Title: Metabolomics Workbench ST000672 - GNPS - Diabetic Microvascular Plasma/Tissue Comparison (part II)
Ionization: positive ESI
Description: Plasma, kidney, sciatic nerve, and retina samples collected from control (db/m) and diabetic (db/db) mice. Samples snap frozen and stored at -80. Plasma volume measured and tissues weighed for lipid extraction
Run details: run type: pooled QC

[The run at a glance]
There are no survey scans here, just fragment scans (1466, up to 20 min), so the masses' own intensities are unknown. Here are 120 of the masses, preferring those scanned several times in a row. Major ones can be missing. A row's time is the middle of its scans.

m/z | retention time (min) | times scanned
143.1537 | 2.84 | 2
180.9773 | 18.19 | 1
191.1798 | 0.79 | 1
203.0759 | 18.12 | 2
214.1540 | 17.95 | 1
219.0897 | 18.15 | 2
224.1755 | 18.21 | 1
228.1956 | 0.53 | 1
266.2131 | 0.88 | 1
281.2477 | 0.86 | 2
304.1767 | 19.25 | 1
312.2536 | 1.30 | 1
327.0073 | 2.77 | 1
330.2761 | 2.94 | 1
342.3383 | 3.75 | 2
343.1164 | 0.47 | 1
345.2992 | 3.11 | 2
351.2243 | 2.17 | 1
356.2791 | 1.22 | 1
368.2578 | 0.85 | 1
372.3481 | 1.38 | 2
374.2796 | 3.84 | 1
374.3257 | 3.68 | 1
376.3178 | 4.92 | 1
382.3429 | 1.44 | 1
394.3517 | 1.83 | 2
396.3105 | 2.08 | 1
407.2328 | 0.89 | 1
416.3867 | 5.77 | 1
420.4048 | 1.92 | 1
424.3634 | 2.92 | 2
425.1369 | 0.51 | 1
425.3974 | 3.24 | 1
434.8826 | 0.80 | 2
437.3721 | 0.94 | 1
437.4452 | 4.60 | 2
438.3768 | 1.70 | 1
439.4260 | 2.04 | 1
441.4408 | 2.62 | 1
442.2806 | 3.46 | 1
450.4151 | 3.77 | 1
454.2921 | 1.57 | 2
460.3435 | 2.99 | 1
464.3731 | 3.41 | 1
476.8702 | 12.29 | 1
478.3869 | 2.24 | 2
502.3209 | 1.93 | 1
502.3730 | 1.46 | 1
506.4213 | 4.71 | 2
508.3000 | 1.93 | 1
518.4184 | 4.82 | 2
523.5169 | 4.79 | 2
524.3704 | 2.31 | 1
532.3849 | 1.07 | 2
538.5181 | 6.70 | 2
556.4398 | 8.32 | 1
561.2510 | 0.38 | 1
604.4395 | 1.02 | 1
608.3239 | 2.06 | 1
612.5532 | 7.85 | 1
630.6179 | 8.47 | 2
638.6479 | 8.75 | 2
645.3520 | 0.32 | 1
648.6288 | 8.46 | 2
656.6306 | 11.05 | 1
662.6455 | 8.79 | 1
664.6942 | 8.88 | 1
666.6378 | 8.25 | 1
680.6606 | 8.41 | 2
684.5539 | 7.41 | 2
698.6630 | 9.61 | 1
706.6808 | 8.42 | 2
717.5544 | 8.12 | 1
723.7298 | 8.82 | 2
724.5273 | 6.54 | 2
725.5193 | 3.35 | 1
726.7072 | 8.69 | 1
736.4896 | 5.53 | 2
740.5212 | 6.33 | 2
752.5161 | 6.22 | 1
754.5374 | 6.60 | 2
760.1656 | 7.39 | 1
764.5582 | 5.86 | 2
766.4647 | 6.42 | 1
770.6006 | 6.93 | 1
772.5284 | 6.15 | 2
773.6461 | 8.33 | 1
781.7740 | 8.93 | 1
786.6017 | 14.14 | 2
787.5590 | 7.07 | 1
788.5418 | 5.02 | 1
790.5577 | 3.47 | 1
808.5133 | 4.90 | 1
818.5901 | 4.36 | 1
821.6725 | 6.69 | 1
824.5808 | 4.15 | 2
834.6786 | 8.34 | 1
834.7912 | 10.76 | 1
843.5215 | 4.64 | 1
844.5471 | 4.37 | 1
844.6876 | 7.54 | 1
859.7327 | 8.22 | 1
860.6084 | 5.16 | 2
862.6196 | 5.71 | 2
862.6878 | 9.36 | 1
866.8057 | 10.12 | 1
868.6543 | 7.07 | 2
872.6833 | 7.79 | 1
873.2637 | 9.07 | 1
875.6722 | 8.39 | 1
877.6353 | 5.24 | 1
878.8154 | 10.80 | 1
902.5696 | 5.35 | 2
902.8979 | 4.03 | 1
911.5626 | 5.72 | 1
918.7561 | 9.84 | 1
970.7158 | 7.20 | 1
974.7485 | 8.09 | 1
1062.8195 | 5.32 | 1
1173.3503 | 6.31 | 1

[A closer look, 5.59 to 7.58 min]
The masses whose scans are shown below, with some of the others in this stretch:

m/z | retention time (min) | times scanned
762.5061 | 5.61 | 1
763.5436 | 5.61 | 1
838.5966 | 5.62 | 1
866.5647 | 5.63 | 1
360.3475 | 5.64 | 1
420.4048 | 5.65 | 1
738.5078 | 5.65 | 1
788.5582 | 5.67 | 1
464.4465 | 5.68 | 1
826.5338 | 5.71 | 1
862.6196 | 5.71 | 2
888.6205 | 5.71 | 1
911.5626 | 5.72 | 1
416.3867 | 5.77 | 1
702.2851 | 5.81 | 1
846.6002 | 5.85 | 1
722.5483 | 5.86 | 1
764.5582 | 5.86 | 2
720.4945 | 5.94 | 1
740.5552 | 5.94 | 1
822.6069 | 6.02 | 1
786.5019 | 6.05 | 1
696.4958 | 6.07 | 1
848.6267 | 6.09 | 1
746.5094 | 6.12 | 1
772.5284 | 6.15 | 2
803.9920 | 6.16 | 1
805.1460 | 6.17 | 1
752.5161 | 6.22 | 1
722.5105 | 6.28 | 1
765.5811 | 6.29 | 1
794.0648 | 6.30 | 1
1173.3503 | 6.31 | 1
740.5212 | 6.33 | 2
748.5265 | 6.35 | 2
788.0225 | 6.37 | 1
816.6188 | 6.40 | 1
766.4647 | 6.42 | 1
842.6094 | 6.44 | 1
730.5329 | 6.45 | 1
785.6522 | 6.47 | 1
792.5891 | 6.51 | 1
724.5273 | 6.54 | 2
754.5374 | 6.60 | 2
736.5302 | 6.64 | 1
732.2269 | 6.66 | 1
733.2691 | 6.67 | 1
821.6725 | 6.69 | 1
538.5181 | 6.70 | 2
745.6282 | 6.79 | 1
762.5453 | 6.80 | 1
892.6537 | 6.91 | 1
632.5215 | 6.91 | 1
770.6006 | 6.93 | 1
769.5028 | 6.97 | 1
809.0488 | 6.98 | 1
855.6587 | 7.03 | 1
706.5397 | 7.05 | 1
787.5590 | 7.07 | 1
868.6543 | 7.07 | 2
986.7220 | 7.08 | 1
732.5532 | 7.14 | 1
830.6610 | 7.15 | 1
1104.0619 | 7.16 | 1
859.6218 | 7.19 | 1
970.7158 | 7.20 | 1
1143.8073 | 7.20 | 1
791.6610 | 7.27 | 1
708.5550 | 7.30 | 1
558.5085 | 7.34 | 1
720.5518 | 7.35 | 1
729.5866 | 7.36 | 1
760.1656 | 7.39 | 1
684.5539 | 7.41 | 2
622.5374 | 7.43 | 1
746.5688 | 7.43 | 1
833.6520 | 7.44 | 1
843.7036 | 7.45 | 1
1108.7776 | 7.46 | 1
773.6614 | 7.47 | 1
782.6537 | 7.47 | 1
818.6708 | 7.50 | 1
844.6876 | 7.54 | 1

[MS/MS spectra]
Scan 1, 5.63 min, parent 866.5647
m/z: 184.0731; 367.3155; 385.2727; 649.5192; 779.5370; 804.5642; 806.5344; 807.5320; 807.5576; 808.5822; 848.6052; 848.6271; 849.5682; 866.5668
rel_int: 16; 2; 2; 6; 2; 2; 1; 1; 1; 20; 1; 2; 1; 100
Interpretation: Formula only (level 4): ion C51H81NO8P+; adduct uncertain.
Fragment ions: 866.5668 precursor; 807.5320 C49H76O7P+ loss of C2H5NO; 779.5370 C48H76O6P+ loss of C3H5NO2; 184.0731 C5H15NO4P+

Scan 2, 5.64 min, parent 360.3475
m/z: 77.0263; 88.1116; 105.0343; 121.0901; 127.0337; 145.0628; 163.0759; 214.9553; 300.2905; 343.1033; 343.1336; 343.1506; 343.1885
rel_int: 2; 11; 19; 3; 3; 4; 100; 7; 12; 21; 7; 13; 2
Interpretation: Ranked ion formulas (unconfirmed): C21H46NO3+ 0.60. If C21H46NO3+: assigned ions: 300.2905 C18H38NO2+, 88.1116 C5H14N+. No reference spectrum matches.

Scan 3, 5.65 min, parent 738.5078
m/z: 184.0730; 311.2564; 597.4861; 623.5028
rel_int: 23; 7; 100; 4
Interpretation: Ion formula C41H73NO8P+; adduct and structure open.

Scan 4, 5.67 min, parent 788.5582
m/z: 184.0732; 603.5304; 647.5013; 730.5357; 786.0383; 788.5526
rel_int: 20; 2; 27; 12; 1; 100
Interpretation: Lipid: PC O-38:8 (C46H78NO7P, [M+H]+).
Fragment ions: 788.5526 precursor; 184.0732 C5H15NO4P+

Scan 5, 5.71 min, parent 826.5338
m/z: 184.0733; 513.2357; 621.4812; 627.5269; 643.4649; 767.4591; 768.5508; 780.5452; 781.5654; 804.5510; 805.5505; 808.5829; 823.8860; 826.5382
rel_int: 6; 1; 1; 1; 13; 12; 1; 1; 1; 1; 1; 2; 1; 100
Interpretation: Likely formula C46H78NO8P ([M+Na]+, ion C46H78NNaO8P+). Confidence 0.97.
Fragment ions: 826.5382 precursor; 767.4591 C43H69NaO8P+ loss of C3H9N; 513.2357 C27H39NaO6P+

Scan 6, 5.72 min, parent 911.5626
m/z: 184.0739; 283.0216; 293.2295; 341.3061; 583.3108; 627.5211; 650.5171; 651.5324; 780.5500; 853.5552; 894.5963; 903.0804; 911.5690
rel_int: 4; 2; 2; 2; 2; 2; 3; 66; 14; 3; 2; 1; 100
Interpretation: A weak lead: PI 40:6, C49H83O13P, [M+H]+. This ion alone may not settle the call. Confidence 0.57.
Fragment ions: 911.5690 precursor; 853.5552 C47H82O11P+ loss of C2H2O2

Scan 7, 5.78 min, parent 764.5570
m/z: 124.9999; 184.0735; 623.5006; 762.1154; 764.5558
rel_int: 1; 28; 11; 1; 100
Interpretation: Lipid: PC O-36:6 (C44H78NO7P, [M+H]+).
Fragment ions: 764.5558 precursor; 184.0735 C5H15NO4P+

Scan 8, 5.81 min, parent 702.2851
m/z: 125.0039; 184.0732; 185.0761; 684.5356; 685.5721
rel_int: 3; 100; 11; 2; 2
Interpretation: Ranked ion formulas (unconfirmed): C37H43F3NO9+ 0.81. If right, neutral C37H42F3NO9, [M+H]+. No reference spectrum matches.

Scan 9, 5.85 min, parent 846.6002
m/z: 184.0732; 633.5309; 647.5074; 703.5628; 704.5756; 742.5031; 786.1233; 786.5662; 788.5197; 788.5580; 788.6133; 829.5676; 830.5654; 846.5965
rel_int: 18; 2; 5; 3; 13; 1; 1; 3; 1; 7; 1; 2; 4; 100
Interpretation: Ion formula probably C49H85NO8P+. Confidence 0.73.
Fragment ions: 846.5965 precursor; 830.5654 C48H81NO8P+ loss of CH4; 788.5580 C46H79NO7P+ loss of C3H6O; 788.5197 C45H75NO8P+ loss of C4H10; 704.5756 C43H79NO4P+ loss of C6H6O4; 184.0732 C5H15NO4P+

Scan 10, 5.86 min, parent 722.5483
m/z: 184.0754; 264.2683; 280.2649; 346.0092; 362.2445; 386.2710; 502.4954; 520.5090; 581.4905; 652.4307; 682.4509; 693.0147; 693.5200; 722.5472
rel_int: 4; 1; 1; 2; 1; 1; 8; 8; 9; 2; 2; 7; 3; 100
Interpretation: Ion formula probably C40H78NNaO6P+. This ion alone may not settle the call. Confidence 0.50.
Fragment ions: 722.5472 precursor; 693.5200 C39H75NaO6P+ loss of CH3N; 386.2710 C24H36NO3+; 280.2649 C18H34NO+; 184.0754 C12H10NO+

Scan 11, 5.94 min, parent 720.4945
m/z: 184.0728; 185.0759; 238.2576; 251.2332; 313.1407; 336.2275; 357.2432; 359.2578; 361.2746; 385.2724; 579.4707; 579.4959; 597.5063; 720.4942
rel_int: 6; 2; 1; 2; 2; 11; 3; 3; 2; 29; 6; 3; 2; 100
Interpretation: Ion formula C41H71NO7P+; adduct and structure open. Confidence 0.99.
Fragment ions: 720.4942 precursor; 361.2746 C23H37O3+; 359.2578 C23H35O3+; 357.2432 C23H33O3+; 313.1407 C12H26O7P+; 184.0728 C5H15NO4P+

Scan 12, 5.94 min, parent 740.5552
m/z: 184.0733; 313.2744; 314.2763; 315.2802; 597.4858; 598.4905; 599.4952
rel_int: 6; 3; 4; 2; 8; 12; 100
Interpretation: Ion formula probably C42H79NO7P+. This scan alone may not settle the call. Confidence 0.69.
Fragment ions: 184.0733 C5H15NO4P+

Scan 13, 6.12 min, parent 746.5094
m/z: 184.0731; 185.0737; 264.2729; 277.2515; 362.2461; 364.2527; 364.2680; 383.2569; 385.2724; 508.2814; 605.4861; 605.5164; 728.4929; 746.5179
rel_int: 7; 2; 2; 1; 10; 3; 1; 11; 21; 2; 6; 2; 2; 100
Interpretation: Ion formula C43H73NO7P+; adduct and structure open. Confidence 0.97.
Fragment ions: 746.5179 precursor; 508.2814 C27H43NO6P+; 277.2515 C19H33O+; 184.0731 C5H15NO4P+

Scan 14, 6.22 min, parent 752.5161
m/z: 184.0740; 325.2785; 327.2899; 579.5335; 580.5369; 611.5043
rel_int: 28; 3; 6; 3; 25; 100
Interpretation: Ion formula C42H75NO8P+; adduct and structure open. Confidence 1.00.
Fragment ions: 611.5043 C40H67O4+ loss of C2H8NO4P; 327.2899 C20H39O3+; 184.0740 C5H15NO4P+

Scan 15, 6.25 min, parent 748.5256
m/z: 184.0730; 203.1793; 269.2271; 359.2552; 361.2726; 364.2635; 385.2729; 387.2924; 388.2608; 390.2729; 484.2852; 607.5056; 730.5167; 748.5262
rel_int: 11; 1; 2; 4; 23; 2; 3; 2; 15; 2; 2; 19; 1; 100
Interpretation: Ion formula C43H75NO7P+; adduct and structure open. Confidence 1.00.
Fragment ions: 748.5262 precursor; 730.5167 C43H73NO6P+ loss of H2O; 484.2852 C25H43NO6P+; 388.2608 C20H39NO4P+; 361.2726 C23H37O3+; 269.2271 C20H29+; 203.1793 C15H23+; 184.0730 C5H15NO4P+

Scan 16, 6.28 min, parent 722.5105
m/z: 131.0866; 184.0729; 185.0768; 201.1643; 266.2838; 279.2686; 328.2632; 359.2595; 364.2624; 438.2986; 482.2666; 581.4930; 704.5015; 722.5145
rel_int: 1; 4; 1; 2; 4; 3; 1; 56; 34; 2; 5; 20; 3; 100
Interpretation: Ion formula C41H73NO7P+; adduct and structure open. Confidence 1.00. Likely class: Glycerophospholipids.
Fragment ions: 722.5145 precursor; 704.5015 C41H71NO6P+ loss of H2O; 581.4930 C39H65O3+ loss of C2H8NO4P; 482.2666 C25H41NO6P+; 359.2595 C23H35O3+; 279.2686 C19H35O+; 266.2838 C18H36N+; 184.0729 C5H15NO4P+

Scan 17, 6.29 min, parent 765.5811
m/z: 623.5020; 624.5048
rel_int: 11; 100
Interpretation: Ion formula probably C42H83N2NaO6P+. This ion alone may not settle the call.

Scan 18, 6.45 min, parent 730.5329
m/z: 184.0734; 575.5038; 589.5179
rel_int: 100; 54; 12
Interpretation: Ion formula probably C40H77NO8P+. This scan alone may not settle the call. Confidence 0.80.
Fragment ions: 589.5179 C38H69O4+ loss of C2H8NO4P; 575.5038 C37H67O4+ loss of C3H10NO4P; 184.0734 C5H15NO4P+

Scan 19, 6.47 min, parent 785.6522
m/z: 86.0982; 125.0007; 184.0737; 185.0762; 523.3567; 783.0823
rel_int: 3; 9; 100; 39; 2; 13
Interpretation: SM 40:2;O2, C45H89N2O6P, [M+H]+; sphingomyelin by its class-specific fragments.
Fragment ions: 184.0737 C5H15NO4P+; 125.0007 C2H6O4P+

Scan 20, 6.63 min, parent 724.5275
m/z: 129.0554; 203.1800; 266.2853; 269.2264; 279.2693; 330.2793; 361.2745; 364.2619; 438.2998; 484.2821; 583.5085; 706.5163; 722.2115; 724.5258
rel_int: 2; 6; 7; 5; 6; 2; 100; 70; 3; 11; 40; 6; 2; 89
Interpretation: A weak lead: PE O-36:5, C41H74NO7P, [M+H]+. Confidence 0.59.
Fragment ions: 724.5258 precursor; 706.5163 C41H73NO6P+ loss of H2O; 583.5085 C39H67O3+ loss of C2H8NO4P; 484.2821 C25H43NO6P+; 361.2745 C23H37O3+; 279.2693 C19H35O+; 269.2264 C20H29+; 266.2853 C18H36N+; 203.1800 C15H23+

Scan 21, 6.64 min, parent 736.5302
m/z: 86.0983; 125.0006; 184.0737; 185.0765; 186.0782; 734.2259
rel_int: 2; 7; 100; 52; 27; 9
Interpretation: ether phosphatidylcholine; PC O-34:6; C42H74NO7P; [M+H]+.
Fragment ions: 184.0737 C5H15NO4P+; 125.0006 C2H6O4P+

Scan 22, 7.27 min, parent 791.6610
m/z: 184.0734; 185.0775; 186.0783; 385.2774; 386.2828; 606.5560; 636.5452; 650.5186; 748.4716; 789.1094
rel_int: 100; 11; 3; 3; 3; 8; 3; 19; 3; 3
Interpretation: Ion formula probably C44H92N2O7P+. Confidence 0.72.
Fragment ions: 606.5560 C35H77NO4P+ loss of C9H15NO3; 184.0734 C5H15NO4P+

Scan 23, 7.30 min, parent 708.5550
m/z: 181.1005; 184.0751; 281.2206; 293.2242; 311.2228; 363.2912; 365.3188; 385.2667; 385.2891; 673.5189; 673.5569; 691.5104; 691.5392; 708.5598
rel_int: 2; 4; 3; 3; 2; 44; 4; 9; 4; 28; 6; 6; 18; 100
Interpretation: Ion formula C45H74NO5+; adduct and structure open. Confidence 1.00.
Fragment ions: 708.5598 precursor; 673.5189 C45H69O4+ loss of H2O + NH3; 385.2891 C29H37+; 365.3188 C27H41+; 363.2912 C23H39O3+; 311.2228 C18H31O4+; 184.0751 C12H10NO+; 181.1005 C14H13+

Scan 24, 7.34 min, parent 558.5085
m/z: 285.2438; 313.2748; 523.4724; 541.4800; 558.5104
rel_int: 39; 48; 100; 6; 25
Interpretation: The fragments point to diacylglycerol: DG 14:0_16:0, C33H64O5, [M+NH4]+.
Fragment ions: 558.5104 precursor; 541.4800 C33H65O5+ loss of NH3; 523.4724 C33H63O4+ loss of H2O + NH3; 313.2748 C19H37O3+; 285.2438 C17H33O3+

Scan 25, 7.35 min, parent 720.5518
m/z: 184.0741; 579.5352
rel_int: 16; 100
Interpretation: Ion formula C39H79NO8P+; adduct and structure open. Confidence 1.00.
Fragment ions: 579.5352 C37H71O4+ loss of C2H8NO4P; 184.0741 C5H15NO4P+

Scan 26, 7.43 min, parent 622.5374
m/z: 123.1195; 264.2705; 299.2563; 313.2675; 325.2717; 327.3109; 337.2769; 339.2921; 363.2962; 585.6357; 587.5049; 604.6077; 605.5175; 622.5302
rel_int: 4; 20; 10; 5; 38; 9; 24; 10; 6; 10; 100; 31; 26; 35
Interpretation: Ion formula C38H72NO5+; adduct and structure open. Confidence 1.00.
Fragment ions: 605.5175 C38H69O5+ loss of NH3; 587.5049 C38H67O4+ loss of H2O + NH3; 337.2769 C24H35N+•; 264.2705 C18H34N+

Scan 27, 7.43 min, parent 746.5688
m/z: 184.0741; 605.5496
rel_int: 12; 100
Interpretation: Ion formula C41H81NO8P+; adduct and structure open. Confidence 1.00.
Fragment ions: 605.5496 C39H73O4+ loss of C2H8NO4P; 184.0741 C5H15NO4P+

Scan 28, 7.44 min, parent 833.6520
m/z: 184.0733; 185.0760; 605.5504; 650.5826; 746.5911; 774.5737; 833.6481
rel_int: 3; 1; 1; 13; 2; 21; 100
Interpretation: Lipid SM 42:3;O2 (C47H91N2O6P, [M+Na]+); chains and positions are not fixed. Confidence 0.96.
Fragment ions: 833.6481 precursor; 774.5737 C44H82NNaO6P+ loss of C3H9N

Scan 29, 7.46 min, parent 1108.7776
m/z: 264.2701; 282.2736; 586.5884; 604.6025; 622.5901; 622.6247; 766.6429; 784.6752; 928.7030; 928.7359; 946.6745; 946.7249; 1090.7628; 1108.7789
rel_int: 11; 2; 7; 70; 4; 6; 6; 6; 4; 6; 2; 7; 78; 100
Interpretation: Likely formula C58H109NO18 ([M+H]+, ion C58H110NO18+). Confidence 0.96.
Ranked candidates for C58H109NO18 [M+H]+: CCCCCCCCCCCCCC=CC(O)C(COC1OC(COC2OC(CO)C(OC3OC(CO)C(O)C(O)C3O)C(O)C2O)C(O)C(O)C1O)NC(=O)CCCCCCCCCCCCCCCCCCCCC: 0.14; CCCCCCCCCCCCCC=CC(O)C(COC1OC(CO)C(OC2OC(CO)C(OC3OC(CO)C(O)C(O)C3O)C(O)C2O)C(O)C1O)NC(=O)CCCCCCCCCCCCCCCCCCCCC: 0.09; CCCCCCCCCCCCCCCCCCCCCCCCCCCCCCCCCC=CC(O)C(COC1OC(CO)C(OC2OC(CO)C(OC3OC(CO)C(O)C(O)C3O)C(O)C2O)C(O)C1O)NC(C)=O: 0.05; iGb3Cer d18:1/22:0, CCCCCCCCCCCCCC=CC(O)C(COC1OC(CO)C(OC2OC(CO)C(O)C(OC3OC(CO)C(O)C(O)C3O)C2O)C(O)C1O)NC(=O)CCCCCCCCCCCCCCCCCCCCC: 0.04; something else: 0.68
Fragment ions: 1108.7789 precursor; 1090.7628 C58H108NO17+ loss of H2O; 946.7249 C52H100NO13+ loss of C6H10O5; 766.6429 C42H88NO10+; 264.2701 C18H34N+

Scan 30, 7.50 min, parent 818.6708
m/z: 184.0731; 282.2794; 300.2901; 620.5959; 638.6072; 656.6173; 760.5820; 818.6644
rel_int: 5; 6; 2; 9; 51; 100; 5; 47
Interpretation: Likely formula C46H91NO10 ([M+H]+, ion C46H92NO10+). Confidence 1.00.
Fragment ions: 818.6644 precursor; 656.6173 C40H82NO5+ loss of C6H10O5; 638.6072 C40H80NO4+ loss of C6H12O6; 620.5959 C40H78NO3+ loss of C6H14O7; 282.2794 C18H36NO+

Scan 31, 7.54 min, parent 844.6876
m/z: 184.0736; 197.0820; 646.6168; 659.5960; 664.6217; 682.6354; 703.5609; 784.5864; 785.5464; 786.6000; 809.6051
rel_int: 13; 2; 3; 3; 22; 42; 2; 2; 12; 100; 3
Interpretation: Ion formula C48H94NO10+; adduct and structure open.

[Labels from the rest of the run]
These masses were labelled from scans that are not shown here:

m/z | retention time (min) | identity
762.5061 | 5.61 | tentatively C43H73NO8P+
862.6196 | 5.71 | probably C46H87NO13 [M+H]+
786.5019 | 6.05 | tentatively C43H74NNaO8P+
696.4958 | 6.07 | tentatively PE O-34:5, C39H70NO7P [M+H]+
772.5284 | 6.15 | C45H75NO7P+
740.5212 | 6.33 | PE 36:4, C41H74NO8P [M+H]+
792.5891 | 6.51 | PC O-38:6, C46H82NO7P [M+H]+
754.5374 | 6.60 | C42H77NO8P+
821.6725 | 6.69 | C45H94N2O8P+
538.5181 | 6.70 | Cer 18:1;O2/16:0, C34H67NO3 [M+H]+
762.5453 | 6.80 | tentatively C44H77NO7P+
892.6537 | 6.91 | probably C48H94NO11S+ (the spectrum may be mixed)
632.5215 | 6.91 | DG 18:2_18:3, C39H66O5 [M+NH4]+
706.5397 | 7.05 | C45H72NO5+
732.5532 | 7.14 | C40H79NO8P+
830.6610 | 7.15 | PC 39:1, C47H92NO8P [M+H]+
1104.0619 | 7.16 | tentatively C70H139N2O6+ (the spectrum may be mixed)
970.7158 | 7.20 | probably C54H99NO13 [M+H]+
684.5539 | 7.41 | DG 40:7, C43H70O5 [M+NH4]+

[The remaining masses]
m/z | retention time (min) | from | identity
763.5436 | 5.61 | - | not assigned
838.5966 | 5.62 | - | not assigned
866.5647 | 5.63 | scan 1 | C51H81NO8P+
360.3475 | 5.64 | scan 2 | not assigned
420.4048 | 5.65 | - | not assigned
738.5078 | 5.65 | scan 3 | probably C41H73NO8P+
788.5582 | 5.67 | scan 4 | PC O-38:8, C46H78NO7P [M+H]+
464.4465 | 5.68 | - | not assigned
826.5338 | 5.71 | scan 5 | probably C46H78NO8P [M+Na]+
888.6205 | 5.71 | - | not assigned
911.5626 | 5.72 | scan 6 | tentatively PI 40:6, C49H83O13P [M+H]+
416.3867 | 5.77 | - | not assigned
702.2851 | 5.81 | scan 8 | not assigned
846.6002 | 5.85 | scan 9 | tentatively C49H85NO8P+
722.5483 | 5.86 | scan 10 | tentatively C40H78NNaO6P+
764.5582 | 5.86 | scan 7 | PC O-36:6, C44H78NO7P [M+H]+
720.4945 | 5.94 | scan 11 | C41H71NO7P+
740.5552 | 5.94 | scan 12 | tentatively C42H79NO7P+
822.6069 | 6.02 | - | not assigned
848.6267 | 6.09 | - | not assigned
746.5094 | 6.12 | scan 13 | C43H73NO7P+
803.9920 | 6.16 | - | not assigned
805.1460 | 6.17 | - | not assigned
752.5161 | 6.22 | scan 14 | C42H75NO8P+
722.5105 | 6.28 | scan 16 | C41H73NO7P+
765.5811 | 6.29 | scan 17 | tentatively C42H83N2NaO6P+
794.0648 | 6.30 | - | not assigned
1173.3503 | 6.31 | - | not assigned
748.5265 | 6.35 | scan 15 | C43H75NO7P+
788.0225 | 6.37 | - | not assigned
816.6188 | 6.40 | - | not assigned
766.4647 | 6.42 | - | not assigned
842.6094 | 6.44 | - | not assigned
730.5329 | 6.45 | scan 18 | tentatively C40H77NO8P+
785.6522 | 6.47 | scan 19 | SM 40:2;O2, C45H89N2O6P [M+H]+
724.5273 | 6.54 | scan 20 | tentatively PE O-36:5, C41H74NO7P [M+H]+
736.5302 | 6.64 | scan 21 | PC O-34:6, C42H74NO7P [M+H]+
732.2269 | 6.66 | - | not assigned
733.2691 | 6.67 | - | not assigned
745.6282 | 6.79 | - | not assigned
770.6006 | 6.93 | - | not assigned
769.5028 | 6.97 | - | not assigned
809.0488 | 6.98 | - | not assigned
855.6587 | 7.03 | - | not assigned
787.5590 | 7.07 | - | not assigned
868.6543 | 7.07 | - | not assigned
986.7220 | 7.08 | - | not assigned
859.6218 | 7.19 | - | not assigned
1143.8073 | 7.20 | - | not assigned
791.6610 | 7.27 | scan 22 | tentatively C44H92N2O7P+
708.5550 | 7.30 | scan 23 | C45H74NO5+
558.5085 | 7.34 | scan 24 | DG 14:0_16:0, C33H64O5 [M+NH4]+
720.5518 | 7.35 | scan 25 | C39H79NO8P+
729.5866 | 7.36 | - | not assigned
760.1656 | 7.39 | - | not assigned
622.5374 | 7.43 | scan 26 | C38H72NO5+
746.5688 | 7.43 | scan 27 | C41H81NO8P+
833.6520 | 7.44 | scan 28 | SM 42:3;O2, C47H91N2O6P [M+Na]+
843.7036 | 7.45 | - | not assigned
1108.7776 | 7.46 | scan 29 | probably C58H109NO18 [M+H]+
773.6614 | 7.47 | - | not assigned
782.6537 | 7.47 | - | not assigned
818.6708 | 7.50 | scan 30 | probably C46H91NO10 [M+H]+
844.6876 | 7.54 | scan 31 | probably C48H94NO10+